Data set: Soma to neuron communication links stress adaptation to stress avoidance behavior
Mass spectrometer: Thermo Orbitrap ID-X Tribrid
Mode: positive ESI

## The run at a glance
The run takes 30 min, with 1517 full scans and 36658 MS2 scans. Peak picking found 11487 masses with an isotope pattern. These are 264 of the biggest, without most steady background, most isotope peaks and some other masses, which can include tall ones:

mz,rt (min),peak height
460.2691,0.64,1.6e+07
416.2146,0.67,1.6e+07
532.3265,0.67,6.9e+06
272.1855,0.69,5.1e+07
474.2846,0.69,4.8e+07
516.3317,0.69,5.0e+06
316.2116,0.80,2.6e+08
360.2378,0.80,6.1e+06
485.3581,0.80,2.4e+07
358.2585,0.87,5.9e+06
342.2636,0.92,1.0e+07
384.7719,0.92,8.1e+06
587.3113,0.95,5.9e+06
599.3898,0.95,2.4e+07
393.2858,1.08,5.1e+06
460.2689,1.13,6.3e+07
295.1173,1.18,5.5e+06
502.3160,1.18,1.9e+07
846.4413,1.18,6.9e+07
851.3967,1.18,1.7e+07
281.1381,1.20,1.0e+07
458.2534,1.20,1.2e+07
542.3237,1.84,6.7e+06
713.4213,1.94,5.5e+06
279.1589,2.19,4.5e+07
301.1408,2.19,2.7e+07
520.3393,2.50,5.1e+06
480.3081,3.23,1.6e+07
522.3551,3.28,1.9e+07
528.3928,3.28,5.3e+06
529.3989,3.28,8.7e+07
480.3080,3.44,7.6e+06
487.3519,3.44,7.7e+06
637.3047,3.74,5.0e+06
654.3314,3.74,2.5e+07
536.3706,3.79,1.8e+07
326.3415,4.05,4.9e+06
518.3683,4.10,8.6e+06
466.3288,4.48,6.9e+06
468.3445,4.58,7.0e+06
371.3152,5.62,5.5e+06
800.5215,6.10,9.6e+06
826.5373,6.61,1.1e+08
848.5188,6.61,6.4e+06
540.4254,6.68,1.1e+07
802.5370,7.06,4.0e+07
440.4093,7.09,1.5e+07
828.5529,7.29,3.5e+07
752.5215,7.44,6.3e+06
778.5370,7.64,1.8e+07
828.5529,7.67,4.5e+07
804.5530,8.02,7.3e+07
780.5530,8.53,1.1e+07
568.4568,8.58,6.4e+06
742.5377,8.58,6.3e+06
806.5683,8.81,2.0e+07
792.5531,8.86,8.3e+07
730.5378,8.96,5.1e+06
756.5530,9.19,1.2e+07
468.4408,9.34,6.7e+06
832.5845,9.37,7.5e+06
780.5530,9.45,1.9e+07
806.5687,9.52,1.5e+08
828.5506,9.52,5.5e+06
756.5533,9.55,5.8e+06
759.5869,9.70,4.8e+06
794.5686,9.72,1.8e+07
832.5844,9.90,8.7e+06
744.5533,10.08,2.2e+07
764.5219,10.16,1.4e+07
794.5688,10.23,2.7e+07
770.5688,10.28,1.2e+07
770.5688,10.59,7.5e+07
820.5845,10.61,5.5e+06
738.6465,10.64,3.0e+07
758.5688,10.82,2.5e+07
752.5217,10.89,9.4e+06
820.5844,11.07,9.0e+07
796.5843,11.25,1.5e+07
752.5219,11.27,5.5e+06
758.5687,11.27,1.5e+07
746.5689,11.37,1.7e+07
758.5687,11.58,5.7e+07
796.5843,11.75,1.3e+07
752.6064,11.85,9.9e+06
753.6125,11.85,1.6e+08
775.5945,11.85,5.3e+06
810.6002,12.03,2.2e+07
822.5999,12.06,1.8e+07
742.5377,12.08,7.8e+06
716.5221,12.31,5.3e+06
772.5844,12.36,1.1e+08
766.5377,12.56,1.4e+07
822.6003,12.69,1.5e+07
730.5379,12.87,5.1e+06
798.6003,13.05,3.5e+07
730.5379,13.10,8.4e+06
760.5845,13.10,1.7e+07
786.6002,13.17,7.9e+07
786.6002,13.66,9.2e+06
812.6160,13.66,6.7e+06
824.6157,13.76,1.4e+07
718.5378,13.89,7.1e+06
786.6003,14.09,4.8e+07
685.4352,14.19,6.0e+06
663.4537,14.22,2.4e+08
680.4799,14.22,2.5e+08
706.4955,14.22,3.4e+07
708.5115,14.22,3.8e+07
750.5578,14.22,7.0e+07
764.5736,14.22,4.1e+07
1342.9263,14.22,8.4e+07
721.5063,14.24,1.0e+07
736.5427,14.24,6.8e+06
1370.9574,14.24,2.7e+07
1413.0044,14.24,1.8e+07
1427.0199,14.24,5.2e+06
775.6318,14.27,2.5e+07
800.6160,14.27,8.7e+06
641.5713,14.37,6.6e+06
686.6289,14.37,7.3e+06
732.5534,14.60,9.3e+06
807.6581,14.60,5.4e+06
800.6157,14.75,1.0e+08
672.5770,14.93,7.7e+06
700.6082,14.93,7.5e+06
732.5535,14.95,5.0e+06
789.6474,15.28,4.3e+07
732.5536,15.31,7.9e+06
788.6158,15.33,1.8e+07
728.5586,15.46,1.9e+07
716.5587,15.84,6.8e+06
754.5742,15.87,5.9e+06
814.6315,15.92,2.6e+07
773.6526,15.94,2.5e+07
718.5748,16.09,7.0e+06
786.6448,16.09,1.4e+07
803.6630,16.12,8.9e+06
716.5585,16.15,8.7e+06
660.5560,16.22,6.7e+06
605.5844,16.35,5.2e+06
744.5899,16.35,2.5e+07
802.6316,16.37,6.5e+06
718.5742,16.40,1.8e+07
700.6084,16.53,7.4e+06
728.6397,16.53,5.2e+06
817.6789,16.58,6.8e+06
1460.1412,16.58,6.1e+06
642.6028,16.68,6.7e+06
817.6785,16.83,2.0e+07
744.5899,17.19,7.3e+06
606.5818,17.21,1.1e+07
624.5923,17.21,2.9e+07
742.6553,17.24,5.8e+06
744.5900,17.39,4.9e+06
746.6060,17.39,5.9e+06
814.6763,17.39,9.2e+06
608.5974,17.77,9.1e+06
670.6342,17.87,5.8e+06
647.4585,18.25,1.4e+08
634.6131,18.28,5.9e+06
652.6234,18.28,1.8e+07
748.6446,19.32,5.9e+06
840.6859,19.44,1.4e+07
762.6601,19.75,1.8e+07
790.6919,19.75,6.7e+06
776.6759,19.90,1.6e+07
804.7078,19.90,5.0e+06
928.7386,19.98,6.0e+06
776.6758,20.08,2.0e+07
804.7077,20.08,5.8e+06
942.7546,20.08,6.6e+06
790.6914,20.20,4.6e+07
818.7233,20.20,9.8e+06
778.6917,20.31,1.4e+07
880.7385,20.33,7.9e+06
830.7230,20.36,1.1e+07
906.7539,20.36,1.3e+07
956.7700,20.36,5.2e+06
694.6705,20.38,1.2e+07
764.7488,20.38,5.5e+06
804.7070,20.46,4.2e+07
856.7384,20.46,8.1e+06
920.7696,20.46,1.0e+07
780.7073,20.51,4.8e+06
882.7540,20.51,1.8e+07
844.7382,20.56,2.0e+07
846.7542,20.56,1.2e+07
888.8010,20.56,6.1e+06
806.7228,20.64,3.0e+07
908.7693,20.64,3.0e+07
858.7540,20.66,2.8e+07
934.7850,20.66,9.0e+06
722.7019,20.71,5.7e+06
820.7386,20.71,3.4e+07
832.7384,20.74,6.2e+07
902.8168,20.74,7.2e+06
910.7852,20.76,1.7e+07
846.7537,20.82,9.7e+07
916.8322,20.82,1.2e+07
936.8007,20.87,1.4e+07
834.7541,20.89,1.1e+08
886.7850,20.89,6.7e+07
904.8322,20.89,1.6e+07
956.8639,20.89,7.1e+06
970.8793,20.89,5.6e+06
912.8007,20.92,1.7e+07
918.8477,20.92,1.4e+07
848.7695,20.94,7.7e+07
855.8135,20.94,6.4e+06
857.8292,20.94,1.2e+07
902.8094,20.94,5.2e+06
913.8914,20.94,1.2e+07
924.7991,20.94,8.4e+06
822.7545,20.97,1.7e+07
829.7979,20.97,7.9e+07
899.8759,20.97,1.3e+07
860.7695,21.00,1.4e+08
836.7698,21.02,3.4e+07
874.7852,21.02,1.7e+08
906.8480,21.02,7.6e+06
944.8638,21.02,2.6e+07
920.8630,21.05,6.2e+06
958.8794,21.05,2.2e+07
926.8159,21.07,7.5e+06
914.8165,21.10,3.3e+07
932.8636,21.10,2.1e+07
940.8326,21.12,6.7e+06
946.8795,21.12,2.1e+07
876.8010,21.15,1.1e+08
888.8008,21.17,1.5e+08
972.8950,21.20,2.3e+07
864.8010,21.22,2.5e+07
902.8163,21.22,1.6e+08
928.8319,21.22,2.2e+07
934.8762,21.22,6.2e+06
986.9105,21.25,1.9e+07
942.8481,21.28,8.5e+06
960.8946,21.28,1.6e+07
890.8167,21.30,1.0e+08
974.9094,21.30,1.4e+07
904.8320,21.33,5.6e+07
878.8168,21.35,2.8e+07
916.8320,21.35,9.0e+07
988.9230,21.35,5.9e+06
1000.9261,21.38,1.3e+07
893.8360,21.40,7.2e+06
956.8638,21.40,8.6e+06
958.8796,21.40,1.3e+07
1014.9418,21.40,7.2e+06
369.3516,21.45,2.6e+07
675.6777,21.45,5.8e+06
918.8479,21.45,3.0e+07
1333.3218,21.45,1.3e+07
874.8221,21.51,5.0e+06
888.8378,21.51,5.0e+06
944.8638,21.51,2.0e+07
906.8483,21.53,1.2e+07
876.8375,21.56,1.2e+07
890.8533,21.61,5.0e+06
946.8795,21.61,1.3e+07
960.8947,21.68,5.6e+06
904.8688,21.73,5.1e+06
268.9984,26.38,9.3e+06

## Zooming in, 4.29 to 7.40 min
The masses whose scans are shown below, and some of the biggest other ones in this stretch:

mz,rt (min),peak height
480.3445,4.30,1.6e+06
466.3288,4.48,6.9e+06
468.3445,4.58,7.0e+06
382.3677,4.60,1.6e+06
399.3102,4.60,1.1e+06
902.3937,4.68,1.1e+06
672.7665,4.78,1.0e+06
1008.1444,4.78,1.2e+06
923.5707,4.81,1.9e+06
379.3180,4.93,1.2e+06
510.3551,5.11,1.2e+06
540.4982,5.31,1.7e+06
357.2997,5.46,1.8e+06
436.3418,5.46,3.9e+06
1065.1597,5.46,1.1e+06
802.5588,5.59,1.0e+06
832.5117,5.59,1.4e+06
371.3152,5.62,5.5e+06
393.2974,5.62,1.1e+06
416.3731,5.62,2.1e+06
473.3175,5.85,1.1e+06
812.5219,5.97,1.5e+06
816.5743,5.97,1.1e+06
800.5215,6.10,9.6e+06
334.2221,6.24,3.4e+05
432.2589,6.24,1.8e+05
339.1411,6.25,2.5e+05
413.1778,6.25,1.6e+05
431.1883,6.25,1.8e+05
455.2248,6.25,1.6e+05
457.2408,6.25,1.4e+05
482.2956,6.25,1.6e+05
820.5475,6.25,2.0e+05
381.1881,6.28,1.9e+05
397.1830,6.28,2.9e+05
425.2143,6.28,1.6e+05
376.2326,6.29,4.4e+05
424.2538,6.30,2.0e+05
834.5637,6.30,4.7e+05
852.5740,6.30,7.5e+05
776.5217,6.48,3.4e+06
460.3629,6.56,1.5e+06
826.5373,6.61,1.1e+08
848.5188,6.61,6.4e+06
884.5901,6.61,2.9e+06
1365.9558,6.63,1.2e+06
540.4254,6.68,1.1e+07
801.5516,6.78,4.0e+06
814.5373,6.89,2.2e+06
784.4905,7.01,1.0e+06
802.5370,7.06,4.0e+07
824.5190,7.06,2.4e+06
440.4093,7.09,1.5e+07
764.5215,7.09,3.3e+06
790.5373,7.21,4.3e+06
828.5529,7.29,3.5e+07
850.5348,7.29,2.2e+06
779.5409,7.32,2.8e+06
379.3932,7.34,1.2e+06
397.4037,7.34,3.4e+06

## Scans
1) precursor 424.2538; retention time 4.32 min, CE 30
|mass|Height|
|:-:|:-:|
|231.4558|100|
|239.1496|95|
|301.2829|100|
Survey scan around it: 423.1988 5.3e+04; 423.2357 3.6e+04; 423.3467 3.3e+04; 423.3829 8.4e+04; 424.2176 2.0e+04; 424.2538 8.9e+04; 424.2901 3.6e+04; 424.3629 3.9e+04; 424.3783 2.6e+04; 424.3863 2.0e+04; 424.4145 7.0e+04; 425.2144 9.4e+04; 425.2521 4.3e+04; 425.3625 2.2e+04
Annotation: Tentative composition C19H38NO9+. Another ion of the same compound would help confirm this. Some main peaks are unassigned, so the spectrum may be mixed. The spectrum may be mixed.

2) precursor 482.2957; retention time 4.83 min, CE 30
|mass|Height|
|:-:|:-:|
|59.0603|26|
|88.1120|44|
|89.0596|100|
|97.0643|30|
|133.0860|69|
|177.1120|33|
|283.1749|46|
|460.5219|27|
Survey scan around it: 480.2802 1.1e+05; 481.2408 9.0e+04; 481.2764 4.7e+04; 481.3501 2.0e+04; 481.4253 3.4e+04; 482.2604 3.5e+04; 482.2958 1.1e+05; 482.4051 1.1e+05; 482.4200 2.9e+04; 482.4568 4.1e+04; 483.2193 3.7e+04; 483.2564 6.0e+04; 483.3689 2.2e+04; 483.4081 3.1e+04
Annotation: Composition C22H44NO10+; not identified further.
Peak assignments:
88.1120 C5H14N+
89.0596 C4H9O2+
97.0643 C6H9O+
133.0860 C6H13O3+
177.1120 C8H17O4+
283.1749 C12H27O7+ loss of C10H17NO3

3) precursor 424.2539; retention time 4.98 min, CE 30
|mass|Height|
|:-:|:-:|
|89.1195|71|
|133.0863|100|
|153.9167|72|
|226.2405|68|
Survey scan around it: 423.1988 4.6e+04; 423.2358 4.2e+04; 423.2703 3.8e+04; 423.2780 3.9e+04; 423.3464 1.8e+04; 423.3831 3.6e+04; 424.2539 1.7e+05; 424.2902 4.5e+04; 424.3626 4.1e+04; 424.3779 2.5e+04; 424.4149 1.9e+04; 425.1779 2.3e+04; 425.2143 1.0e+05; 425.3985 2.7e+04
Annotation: Tentative composition C19H38NO9+. Another ion of the same compound would help confirm this. Some main peaks are unassigned, so the spectrum may be mixed.

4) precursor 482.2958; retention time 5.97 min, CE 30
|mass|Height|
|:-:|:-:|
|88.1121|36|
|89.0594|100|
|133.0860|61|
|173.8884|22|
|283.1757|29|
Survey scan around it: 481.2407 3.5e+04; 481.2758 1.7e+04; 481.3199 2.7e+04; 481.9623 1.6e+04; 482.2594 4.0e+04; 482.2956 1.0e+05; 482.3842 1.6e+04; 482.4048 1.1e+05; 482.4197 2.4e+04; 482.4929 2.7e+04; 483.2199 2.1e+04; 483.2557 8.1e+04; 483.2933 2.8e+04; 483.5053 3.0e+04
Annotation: Composition C22H44NO10+; not identified further. This scan alone may not settle the call. The spectrum may be mixed.
Peak assignments:
88.1121 C5H14N+
89.0594 C4H9O2+
133.0860 C6H13O3+

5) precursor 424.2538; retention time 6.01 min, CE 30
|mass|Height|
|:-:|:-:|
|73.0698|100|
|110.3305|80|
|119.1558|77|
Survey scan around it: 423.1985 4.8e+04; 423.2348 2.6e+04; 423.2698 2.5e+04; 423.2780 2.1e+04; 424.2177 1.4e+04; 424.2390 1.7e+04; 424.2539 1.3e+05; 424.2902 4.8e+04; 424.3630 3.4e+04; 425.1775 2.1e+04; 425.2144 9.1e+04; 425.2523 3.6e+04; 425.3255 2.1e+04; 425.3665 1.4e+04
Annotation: Tentative composition C19H38NO9+. Another ion of the same compound would help confirm this. Some main peaks are unassigned, so the spectrum may be mixed.

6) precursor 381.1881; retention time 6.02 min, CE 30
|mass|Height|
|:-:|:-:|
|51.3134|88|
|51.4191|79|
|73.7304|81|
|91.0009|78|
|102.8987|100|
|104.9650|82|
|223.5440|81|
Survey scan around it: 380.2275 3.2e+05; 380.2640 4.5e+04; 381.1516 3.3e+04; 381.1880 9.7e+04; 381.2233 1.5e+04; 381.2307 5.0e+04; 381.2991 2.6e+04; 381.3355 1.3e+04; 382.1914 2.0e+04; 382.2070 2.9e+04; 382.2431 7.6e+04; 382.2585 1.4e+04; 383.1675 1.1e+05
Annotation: Tentative composition C18H30NaO7+. Another ion of the same compound would help confirm this. Some main peaks are unassigned, so the spectrum may be mixed. The spectrum may be mixed.

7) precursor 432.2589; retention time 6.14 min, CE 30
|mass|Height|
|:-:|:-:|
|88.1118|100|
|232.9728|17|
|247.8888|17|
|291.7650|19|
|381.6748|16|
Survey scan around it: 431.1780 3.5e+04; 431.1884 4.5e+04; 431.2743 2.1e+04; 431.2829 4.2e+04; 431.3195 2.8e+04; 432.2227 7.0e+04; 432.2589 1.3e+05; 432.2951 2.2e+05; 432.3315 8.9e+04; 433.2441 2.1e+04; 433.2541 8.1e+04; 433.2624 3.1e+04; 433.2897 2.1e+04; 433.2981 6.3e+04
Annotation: Low-mass fragments fit 88.1118 C5H14N+. The spectrum may be mixed.

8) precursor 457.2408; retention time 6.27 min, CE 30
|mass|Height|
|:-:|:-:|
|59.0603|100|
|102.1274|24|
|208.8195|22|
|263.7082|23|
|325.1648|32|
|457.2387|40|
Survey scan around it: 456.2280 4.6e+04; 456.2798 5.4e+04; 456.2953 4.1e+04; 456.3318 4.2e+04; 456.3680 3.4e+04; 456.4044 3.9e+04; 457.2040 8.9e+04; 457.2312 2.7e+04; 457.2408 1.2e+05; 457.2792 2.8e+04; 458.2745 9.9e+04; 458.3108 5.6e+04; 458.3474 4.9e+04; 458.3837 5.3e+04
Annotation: Low-mass fragments fit 102.1274 C6H16N+, 59.0603 C2H7N2+. The spectrum may be mixed.

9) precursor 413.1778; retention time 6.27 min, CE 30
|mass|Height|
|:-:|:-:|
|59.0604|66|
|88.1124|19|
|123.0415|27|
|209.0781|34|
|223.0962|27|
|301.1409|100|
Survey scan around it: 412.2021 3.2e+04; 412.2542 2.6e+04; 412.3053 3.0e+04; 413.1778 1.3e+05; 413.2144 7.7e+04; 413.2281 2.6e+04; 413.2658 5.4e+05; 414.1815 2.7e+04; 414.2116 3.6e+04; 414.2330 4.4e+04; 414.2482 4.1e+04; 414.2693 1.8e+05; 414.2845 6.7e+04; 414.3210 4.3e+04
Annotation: Ranked ion formulas (unconfirmed): C16H25N6O7+, score 0.55. The first would be C16H24N6O7 as [M+H]+. Assuming C16H25N6O7+: peaks explained: 301.1409 C14H17N6O2+, 223.0962 C12H15O4+, 209.0781 C7H9N6O2+, 88.1124 C5H14N+, 59.0604 C2H7N2+. The spectrum may be mixed.

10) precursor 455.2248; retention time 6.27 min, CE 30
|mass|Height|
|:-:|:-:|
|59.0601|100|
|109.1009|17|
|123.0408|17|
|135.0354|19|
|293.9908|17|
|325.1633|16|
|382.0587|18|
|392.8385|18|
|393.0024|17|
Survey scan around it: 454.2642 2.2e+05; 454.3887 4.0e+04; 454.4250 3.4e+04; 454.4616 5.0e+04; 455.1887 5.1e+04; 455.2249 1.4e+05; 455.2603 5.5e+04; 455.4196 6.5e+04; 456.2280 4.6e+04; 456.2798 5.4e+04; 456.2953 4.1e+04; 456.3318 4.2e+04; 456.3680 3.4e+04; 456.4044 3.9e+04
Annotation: Low-mass fragments fit 109.1009 C8H13+, 59.0601 C2H7N2+. The spectrum may be mixed.

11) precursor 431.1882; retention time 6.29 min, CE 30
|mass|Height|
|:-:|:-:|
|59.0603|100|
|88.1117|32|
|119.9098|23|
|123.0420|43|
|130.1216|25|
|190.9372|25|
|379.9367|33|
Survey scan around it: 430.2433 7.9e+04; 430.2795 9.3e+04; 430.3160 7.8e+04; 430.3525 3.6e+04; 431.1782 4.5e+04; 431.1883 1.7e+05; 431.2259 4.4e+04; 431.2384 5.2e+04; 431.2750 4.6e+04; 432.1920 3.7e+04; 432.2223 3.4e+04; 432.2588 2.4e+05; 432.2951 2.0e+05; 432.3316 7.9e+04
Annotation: Low-mass fragments fit 88.1117 C5H14N+, 59.0603 C2H7N2+. The spectrum may be mixed.

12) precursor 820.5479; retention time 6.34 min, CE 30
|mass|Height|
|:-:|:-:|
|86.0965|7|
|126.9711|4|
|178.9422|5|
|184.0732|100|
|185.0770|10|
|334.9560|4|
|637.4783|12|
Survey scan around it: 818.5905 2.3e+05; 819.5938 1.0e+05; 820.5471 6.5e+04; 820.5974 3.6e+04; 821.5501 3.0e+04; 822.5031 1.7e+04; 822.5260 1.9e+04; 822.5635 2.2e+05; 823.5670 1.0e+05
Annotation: Likely the lipid PC 38:7;O (C46H78NO9P, [M+H]+).
Peak assignments:
86.0965 C5H12N+
184.0732 C5H15NO4P+
637.4783 C34H70O8P+ loss of C12H9NO

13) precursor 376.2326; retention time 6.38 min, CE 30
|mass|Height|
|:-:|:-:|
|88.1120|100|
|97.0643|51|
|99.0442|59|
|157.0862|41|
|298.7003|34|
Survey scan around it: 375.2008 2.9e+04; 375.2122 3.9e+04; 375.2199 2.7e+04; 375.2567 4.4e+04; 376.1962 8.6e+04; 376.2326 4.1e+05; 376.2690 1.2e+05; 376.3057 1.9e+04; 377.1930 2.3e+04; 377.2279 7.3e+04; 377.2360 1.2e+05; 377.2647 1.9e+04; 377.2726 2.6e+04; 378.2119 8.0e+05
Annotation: Tentative composition C18H34NO7+. This scan alone may not settle the call.
Peak assignments:
88.1120 C5H14N+
97.0643 C6H9O+
99.0442 C5H7O2+
157.0862 C8H13O3+

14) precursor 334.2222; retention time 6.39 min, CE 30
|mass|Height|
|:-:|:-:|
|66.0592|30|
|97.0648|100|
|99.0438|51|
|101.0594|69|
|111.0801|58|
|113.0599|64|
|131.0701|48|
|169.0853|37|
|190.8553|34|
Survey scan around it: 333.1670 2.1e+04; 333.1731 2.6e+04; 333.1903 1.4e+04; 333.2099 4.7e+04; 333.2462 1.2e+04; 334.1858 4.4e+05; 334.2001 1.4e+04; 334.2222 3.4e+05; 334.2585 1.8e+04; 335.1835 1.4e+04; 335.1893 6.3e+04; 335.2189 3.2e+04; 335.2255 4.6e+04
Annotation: Ion C16H32NO6+, likely [M+NH4]+ of C16H28O6; structure open. The spectrum may be mixed.
Peak assignments:
97.0648 C6H9O+
99.0438 C5H7O2+
101.0594 C5H9O2+
111.0801 C7H11O+
113.0599 C6H9O2+
131.0701 C6H11O3+
169.0853 C9H13O3+

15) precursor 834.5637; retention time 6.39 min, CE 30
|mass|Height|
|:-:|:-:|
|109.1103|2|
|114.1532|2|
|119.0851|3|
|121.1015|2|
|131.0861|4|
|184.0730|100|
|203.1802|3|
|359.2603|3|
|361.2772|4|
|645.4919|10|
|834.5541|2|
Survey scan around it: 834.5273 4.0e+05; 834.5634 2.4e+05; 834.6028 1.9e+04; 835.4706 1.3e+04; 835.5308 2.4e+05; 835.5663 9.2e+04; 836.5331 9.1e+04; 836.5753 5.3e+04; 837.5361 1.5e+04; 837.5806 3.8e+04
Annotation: Tentative composition C47H81NO9P+. The spectrum may be mixed.
Peak assignments:
184.0730 C5H15NO4P+
834.5541 C47H81NO9P+ (precursor)

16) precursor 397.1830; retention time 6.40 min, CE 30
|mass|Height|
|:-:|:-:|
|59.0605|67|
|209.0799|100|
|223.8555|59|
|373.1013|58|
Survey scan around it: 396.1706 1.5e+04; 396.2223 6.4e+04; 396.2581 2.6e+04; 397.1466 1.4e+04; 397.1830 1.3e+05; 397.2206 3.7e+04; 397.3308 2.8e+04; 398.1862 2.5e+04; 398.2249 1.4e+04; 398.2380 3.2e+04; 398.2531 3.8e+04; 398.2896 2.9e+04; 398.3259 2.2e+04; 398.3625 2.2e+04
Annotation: Tentative composition C18H30NaO8+. This scan alone may not settle the call. Some main peaks are unassigned, so the spectrum may be mixed.

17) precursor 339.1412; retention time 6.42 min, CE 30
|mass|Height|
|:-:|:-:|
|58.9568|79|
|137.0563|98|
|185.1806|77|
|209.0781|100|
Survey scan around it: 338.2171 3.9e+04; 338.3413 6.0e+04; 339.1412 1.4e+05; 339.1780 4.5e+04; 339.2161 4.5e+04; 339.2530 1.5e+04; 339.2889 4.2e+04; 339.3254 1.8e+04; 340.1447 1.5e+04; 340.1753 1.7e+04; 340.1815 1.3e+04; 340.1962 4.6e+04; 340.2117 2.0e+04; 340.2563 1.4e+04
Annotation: Ion C15H24NaO7+, likely [M+Na]+ of C15H24O7; structure open. Another ion of the same compound would help confirm this. The spectrum may be mixed.
Peak assignments:
137.0563 C6H10NaO2+
209.0781 C9H14NaO4+ loss of C6H10O3

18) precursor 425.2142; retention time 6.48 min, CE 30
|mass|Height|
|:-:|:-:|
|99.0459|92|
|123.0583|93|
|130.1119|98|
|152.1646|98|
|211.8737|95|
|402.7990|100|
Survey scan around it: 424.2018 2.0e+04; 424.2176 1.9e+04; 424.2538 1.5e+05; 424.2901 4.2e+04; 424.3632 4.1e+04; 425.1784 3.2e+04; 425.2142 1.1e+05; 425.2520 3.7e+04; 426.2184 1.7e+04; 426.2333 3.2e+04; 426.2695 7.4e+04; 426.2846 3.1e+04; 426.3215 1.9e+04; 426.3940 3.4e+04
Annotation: Tentative composition C20H34NaO8+. Another ion of the same compound would help confirm this. Some main peaks are unassigned, so the spectrum may be mixed.

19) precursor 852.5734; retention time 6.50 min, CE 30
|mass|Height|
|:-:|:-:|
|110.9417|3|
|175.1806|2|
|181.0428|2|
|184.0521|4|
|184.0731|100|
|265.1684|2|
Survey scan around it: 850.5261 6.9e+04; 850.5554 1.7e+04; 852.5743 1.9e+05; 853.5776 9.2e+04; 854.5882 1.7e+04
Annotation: Tentative composition C47H83NO10P+.
Peak assignments:
184.0731 C5H15NO4P+

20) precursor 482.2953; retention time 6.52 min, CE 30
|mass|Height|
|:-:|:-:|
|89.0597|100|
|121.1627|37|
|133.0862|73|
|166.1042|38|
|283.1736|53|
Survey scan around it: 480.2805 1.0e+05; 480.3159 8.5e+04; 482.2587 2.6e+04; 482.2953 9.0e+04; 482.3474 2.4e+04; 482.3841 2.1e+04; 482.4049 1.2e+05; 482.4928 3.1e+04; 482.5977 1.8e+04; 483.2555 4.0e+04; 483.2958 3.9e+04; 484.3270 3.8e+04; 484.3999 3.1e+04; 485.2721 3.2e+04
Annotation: Composition C22H44NO10+; not identified further. This scan alone may not settle the call. The spectrum may be mixed.
Peak assignments:
89.0597 C4H9O2+
133.0862 C6H13O3+

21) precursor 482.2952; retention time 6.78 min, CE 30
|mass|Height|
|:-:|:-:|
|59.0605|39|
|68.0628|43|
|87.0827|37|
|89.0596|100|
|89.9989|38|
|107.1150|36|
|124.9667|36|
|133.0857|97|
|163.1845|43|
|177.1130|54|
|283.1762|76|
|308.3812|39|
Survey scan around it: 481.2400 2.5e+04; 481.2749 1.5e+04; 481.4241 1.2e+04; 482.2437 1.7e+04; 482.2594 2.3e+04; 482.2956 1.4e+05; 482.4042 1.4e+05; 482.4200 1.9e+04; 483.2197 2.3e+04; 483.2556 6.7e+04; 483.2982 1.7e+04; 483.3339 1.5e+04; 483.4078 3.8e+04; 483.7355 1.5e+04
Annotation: Composition C22H44NO10+; not identified further. This scan alone may not settle the call. The spectrum may be mixed.

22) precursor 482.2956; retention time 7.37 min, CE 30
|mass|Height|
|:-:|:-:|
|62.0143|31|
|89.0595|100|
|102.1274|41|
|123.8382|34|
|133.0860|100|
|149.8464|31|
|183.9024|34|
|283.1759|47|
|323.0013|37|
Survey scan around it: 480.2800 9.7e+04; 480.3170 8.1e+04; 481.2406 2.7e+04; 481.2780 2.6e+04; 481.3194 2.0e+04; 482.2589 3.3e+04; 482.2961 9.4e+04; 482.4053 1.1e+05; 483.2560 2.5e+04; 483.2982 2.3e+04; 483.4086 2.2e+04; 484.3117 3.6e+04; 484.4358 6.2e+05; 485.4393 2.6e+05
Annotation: Tentative composition C22H44NO10+. The spectrum may be mixed.
Peak assignments:
89.0595 C4H9O2+
133.0860 C6H13O3+

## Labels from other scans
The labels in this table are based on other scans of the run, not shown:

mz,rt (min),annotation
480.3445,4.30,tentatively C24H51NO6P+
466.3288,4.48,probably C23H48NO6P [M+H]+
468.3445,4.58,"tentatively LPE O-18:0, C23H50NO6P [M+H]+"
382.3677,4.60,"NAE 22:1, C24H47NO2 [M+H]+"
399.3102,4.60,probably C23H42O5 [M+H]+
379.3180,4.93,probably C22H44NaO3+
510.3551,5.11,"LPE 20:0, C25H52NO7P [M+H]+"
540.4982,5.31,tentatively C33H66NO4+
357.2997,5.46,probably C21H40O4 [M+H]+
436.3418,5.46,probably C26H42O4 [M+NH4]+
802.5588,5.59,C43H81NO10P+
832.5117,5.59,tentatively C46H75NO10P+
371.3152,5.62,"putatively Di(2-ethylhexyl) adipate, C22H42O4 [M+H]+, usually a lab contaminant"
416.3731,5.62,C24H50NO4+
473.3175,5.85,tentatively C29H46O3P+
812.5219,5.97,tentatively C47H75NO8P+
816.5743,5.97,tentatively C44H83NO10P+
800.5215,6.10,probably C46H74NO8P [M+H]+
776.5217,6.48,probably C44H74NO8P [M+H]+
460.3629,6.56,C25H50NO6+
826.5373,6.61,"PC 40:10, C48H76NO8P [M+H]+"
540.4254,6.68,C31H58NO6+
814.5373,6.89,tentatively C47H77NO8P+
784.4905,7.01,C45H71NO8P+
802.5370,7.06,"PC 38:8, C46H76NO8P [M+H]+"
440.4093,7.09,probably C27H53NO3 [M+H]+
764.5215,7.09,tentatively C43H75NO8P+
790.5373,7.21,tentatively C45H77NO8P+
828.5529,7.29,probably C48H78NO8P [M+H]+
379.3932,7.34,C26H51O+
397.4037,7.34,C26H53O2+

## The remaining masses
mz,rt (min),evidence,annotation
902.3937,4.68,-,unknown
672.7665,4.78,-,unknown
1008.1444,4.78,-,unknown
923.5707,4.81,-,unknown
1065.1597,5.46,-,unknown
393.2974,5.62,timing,"probably [M+Na]+ of the molecule that gives 371.3152 (putatively Di(2-ethylhexyl) adipate), usually a lab contaminant"
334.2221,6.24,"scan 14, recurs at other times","probably C16H28O6 [M+NH4]+ (the spectrum may be mixed) (perhaps background, or a peak's tail)"
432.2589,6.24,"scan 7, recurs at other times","unknown (perhaps background, or a peak's tail)"
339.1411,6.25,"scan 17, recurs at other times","probably C15H24O7 [M+Na]+ (the spectrum may be mixed) (perhaps background, or a peak's tail)"
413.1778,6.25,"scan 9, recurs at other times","unknown (perhaps background, or a peak's tail)"
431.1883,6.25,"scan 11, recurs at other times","unknown (perhaps background, or a peak's tail)"
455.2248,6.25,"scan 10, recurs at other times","unknown (perhaps background, or a peak's tail)"
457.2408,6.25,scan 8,unknown
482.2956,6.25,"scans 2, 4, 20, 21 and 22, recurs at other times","C22H44NO10+ (perhaps background, or a peak's tail)"
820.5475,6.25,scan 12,"likely PC 38:7;O, C46H78NO9P [M+H]+"
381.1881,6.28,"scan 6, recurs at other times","tentatively C18H30NaO7+ (the spectrum may be mixed) (perhaps background, or a peak's tail)"
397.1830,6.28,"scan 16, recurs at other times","tentatively C18H30NaO8+ (the spectrum may be mixed) (perhaps background, or a peak's tail)"
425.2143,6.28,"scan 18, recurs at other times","tentatively C20H34NaO8+ (the spectrum may be mixed) (perhaps background, or a peak's tail)"
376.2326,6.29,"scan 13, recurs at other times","tentatively C18H34NO7+ (perhaps background, or a peak's tail)"
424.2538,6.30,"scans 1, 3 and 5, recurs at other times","tentatively C19H38NO9+ (the spectrum may be mixed) (perhaps background, or a peak's tail)"
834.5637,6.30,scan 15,tentatively C47H81NO9P+ (the spectrum may be mixed)
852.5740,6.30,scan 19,tentatively C47H83NO10P+
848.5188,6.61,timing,probably [M+Na]+ of the molecule that gives 826.5373 (PC 40:10)
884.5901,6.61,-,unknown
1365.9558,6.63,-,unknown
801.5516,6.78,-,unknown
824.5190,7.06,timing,probably [M+Na]+ of the molecule that gives 802.5370 (PC 38:8)
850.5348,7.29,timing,probably [M+Na]+ of the molecule that gives 828.5529 (C48H78NO8P)
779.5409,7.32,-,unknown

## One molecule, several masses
- At 5.62 min, 2 masses probably come from one molecule, putatively Di(2-ethylhexyl) adipate (C22H42O4), usually a lab contaminant: 371.3152 [M+H]+ and 393.2974 [M+Na]+.
- At 6.61 min, 2 masses probably come from one molecule, PC 40:10 (C48H76NO8P): 826.5373 [M+H]+ and 848.5188 [M+Na]+.
- At 7.06 min, 2 masses probably come from one molecule, PC 38:8 (C46H76NO8P): 802.5370 [M+H]+ and 824.5190 [M+Na]+.
- At 7.29 min, 2 masses probably come from one molecule, C48H78NO8P: 828.5529 [M+H]+ and 850.5348 [M+Na]+.